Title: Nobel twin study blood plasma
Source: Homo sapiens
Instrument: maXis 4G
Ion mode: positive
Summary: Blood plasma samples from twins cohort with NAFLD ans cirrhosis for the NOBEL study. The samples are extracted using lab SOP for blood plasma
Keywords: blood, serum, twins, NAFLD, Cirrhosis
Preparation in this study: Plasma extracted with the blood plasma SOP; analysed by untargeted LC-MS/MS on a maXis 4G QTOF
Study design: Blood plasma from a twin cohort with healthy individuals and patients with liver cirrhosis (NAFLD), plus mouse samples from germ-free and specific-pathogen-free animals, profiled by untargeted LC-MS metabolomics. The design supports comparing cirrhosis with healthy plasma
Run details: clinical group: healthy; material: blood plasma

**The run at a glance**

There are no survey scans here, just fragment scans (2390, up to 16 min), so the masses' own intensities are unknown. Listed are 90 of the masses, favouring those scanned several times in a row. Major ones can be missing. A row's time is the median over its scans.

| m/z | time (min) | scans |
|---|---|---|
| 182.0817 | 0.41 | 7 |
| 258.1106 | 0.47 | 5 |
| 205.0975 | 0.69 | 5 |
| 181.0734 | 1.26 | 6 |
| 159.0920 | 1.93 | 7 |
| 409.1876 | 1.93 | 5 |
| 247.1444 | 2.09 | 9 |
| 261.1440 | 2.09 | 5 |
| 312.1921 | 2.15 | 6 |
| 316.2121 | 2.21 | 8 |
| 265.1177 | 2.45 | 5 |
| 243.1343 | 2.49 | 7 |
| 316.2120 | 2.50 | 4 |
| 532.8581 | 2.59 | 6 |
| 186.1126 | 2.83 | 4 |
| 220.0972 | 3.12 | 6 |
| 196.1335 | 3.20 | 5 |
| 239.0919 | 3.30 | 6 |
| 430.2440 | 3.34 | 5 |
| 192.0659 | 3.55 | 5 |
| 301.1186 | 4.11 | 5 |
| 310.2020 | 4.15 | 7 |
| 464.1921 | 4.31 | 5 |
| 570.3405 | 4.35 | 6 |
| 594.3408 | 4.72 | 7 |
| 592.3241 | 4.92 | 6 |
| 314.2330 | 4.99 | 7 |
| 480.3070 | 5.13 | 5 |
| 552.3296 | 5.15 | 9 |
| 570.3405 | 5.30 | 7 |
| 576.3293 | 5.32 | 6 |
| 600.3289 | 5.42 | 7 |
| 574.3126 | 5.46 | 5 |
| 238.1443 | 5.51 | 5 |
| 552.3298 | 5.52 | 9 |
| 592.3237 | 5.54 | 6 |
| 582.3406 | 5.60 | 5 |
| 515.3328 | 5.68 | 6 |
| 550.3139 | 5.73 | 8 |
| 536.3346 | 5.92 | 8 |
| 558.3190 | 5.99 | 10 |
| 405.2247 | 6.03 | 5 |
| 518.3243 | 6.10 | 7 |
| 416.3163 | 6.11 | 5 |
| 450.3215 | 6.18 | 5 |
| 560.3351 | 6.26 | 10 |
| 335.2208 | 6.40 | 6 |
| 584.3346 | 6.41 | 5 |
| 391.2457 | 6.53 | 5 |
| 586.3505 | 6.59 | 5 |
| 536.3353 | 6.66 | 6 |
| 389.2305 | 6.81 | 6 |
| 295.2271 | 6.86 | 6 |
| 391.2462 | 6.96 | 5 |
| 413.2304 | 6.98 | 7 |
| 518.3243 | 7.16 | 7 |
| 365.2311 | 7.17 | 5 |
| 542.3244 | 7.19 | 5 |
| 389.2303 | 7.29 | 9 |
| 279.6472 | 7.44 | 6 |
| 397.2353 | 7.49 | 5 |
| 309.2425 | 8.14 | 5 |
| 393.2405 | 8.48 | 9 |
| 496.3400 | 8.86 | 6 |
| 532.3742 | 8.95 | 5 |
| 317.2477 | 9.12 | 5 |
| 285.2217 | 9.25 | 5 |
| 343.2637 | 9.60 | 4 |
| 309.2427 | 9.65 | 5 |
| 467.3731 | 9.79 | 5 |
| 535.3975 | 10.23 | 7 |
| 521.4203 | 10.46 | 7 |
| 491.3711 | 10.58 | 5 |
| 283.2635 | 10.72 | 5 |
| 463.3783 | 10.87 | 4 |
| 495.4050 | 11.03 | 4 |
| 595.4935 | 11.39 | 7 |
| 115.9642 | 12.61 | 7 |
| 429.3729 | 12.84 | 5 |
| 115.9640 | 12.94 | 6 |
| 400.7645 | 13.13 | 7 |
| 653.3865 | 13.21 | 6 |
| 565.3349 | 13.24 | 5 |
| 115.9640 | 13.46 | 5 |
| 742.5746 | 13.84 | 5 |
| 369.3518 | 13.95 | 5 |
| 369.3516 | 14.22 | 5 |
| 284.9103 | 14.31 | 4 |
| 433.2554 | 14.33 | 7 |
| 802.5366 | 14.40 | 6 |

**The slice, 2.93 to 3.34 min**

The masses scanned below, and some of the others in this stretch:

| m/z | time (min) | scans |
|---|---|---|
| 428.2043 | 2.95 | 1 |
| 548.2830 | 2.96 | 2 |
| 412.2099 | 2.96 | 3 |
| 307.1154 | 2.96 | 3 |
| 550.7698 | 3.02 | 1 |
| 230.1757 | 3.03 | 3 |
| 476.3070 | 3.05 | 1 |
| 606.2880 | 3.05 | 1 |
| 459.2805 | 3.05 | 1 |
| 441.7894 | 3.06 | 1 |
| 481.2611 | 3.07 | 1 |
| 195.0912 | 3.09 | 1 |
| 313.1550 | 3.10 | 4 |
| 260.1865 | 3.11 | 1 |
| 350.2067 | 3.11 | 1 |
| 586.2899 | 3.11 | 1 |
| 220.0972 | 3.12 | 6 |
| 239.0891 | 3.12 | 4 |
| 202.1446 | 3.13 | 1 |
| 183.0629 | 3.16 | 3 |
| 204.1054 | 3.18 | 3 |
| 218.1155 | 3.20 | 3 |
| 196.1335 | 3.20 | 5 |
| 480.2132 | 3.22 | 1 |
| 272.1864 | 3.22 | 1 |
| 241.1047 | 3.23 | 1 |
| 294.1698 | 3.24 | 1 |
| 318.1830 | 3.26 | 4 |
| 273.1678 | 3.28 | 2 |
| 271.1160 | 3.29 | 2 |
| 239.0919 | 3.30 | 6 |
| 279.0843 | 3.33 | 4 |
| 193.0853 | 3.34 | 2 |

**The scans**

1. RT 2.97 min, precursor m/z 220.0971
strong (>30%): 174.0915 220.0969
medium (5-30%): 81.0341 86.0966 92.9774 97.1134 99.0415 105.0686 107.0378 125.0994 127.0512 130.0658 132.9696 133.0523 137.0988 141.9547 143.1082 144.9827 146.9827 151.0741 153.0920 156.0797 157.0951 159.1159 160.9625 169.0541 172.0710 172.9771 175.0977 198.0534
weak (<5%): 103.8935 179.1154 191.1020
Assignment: The ion is C12H14NO3+.

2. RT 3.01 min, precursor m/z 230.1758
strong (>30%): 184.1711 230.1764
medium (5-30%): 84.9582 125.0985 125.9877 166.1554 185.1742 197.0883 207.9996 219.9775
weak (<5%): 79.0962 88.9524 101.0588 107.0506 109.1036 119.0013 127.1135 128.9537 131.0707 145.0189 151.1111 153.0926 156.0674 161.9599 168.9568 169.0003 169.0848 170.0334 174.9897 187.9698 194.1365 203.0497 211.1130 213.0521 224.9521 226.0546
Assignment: The ion is C12H24NO3+. This scan alone may not settle the call.

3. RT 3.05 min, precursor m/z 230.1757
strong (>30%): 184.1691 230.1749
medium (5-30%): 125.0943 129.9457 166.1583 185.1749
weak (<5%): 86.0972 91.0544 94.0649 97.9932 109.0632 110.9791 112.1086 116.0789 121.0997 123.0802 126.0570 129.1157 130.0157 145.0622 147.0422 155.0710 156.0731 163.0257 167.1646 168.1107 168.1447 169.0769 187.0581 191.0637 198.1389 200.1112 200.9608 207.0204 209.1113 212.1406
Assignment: Likely formula C12H23NO3 ([M+H]+, ion C12H24NO3+). This scan alone may not settle the call.
Fragment ions:
- 230.1749 = C12H24NO3+ precursor
- 184.1691 = C11H22NO+ (loss of CH2O2)
- 166.1583 = C11H20N+ (loss of CH2O2 + H2O)

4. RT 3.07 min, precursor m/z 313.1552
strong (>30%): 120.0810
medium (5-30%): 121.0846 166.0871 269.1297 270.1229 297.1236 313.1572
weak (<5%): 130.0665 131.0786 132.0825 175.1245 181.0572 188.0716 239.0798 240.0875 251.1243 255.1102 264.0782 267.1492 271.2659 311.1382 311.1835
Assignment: [M+H]+ of C18H20N2O3; a weak lead is Phe-Phe, NC(Cc1ccccc1)C(=O)NC(Cc1ccccc1)C(=O)O or something close to it. Class: Carboxylic acids and derivatives. This scan alone may not settle the call.
Fragment ions:
- 313.1572 = C18H21N2O3+ precursor
- 297.1236 = C17H17N2O3+ (loss of CH4)
- 188.0716 = C11H10NO2+
- 166.0871 = C9H12NO2+
- 120.0810 = C8H10N+

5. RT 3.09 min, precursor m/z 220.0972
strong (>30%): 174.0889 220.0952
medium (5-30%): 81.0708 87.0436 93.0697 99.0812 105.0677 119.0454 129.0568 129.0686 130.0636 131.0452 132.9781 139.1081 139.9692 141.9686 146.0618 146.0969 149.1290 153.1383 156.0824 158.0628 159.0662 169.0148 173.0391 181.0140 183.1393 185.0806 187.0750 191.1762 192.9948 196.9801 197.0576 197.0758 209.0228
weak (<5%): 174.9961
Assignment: Precursor loses C2H2O3 to 146.0969. By mass alone: 153.1383 C9H17N2+, 146.0969 C10H12N+, 93.0697 C7H9+, 87.0436 C4H7O2+. No confident formula. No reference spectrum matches.

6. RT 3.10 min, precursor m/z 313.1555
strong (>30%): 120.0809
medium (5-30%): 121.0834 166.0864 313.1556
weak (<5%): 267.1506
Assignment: Likely Phe-Phe, NC(Cc1ccccc1)C(=O)NC(Cc1ccccc1)C(=O)O or a close isomer (C18H20N2O3, [M+H]+). Class: Carboxylic acids and derivatives.
Fragment ions:
- 166.0864 = C9H12NO2+
- 120.0809 = C8H10N+

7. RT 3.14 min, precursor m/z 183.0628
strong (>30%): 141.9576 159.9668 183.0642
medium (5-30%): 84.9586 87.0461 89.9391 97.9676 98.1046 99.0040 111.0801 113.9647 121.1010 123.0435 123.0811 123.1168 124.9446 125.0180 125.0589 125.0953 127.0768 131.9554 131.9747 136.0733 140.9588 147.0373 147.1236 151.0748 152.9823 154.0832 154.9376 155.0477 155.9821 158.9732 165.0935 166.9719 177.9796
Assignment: Reads as inorganic or metal-containing ion. This scan alone may not settle the call.

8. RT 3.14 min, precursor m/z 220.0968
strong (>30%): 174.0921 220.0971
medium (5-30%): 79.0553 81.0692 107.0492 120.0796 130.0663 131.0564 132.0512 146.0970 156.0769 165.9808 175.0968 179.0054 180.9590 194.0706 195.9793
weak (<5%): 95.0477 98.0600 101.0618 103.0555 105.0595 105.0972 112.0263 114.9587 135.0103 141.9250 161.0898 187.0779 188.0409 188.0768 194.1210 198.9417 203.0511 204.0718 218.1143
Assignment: The ion is C12H14NO3+.
Fragment ions:
- 220.0971 = C12H14NO3+ precursor
- 174.0921 = C11H12NO+ (loss of CH2O2)
- 146.0970 = C10H12N+ (loss of C2H2O3)
- 107.0492 = C7H7O+
- 98.0600 = C5H8NO+
- 81.0692 = C6H9+

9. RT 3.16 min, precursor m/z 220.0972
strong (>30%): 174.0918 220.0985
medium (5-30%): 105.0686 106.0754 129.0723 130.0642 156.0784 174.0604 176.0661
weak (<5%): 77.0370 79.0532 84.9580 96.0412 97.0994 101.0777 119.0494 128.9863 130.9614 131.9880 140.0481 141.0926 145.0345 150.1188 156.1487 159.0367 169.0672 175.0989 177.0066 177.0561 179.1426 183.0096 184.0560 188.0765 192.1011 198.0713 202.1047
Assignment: Precursor loses CH2O2 to 174.0918. Formula candidates: C12H14NO3+ 0.60. Top candidate: [M+H]+ of C12H13NO3. If C12H14NO3+: peaks explained: 192.1011 C11H14NO2+, 174.0918 C11H12NO+, 130.0642 C9H8N+, 119.0494 C8H7O+. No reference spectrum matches.

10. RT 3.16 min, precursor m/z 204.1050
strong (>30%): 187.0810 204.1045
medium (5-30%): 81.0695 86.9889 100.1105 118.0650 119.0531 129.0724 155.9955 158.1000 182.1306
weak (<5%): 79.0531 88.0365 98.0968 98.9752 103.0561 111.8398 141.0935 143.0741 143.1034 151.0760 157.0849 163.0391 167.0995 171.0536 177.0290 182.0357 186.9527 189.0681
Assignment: The ion is C9H18NO2S+. This scan alone may not settle the call.

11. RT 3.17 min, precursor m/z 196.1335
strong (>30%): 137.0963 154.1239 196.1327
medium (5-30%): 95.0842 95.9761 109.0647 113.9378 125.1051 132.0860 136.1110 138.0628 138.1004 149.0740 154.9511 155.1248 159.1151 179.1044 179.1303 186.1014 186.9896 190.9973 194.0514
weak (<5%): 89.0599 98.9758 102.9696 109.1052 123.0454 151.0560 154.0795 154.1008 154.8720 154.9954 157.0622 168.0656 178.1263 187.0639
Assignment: The ion is C11H18NO2+.

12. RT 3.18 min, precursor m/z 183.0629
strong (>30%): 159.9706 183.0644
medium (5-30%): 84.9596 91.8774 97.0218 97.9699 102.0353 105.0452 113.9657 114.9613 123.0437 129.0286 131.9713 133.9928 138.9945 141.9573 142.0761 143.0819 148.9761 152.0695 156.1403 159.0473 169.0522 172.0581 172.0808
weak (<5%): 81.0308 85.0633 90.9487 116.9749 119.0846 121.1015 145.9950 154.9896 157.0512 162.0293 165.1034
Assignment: By mass alone: 105.0452 C6H5N2+. No confident formula. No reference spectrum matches.

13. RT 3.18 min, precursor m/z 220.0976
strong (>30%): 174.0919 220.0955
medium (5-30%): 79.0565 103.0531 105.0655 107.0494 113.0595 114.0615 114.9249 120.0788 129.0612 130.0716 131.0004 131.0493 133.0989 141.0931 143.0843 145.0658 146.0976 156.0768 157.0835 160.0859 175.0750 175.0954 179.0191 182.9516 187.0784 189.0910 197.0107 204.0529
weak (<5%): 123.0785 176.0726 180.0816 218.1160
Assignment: The ion is C12H14NO3+. This scan alone may not settle the call.

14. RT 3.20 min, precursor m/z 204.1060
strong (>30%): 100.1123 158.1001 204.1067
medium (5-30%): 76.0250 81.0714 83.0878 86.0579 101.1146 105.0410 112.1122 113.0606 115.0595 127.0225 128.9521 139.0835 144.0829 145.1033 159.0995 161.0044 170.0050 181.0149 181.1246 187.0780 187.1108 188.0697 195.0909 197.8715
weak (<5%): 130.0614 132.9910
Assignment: The ion is C9H18NO2S+. This scan alone may not settle the call.

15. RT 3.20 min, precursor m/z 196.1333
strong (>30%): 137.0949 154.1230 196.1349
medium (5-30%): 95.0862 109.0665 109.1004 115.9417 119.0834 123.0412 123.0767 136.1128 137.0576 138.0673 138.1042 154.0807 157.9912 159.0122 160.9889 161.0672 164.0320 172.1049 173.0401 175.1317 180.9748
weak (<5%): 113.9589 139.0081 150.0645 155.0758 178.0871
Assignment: Precursor loses C2H2O to 154.1230, C2H4O2 to 136.1128. By mass alone: 154.1230 C9H16NO+, 95.0862 C7H11+. No confident formula. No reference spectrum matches.

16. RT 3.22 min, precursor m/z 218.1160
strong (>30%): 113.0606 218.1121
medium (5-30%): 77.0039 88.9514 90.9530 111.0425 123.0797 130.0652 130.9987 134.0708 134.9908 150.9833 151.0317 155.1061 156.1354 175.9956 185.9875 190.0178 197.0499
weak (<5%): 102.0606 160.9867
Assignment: By mass alone: 130.0652 C9H8N+. Possible markers: 130.0652 (indole methylene). No confident formula. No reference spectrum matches.

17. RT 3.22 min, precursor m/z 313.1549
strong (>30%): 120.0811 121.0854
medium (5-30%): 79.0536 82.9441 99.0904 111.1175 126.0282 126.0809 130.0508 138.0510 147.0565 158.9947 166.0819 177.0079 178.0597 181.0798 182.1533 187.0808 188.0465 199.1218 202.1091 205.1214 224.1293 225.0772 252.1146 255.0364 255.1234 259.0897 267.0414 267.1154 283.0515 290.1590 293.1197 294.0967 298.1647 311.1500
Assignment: [M+H]+ of C18H20N2O3; a weak lead is Phe-Phe, NC(Cc1ccccc1)C(=O)NC(Cc1ccccc1)C(=O)O or something close to it.
Fragment ions:
- 205.1214 = C13H17O2+
- 130.0508 = C5H8NO3+
- 120.0811 = C8H10N+
- 111.1175 = C8H15+
- 79.0536 = C6H7+

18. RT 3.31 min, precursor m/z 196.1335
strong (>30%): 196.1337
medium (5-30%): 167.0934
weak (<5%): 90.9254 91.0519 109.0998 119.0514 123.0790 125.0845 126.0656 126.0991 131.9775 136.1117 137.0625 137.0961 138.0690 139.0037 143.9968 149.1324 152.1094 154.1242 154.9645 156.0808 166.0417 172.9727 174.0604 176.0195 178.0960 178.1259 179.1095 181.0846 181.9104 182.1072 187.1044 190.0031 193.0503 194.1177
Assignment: The ion is C11H18NO2+.

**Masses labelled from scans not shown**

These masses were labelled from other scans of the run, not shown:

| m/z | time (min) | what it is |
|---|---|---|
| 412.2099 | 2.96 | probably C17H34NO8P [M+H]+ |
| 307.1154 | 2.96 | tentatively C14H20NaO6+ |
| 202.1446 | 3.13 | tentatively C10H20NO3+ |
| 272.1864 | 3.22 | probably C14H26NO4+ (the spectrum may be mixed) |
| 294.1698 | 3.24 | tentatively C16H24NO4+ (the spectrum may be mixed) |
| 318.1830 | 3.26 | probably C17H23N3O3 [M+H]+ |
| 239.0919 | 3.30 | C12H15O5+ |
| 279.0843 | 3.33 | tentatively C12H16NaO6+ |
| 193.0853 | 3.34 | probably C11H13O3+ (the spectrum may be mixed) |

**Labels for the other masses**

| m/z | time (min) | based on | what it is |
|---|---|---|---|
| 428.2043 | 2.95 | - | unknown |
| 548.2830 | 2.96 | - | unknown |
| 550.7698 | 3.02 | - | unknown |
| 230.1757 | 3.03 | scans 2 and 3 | probably C12H23NO3 [M+H]+ |
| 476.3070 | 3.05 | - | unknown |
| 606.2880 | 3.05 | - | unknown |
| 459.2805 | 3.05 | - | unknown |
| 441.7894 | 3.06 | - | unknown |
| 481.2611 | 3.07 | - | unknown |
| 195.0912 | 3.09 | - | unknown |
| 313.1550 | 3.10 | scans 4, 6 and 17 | likely Phe-Phe or an isomer, C18H20N2O3 [M+H]+ |
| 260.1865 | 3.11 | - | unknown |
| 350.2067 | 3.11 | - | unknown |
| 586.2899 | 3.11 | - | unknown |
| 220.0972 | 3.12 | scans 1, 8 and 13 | probably C12H14NO3+ |
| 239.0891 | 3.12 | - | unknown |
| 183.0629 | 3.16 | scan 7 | probably an inorganic or metal-containing ion |
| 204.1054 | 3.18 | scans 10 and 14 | probably C9H18NO2S+ |
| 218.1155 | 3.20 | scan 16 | unknown |
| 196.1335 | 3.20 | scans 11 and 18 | probably C11H18NO2+ |
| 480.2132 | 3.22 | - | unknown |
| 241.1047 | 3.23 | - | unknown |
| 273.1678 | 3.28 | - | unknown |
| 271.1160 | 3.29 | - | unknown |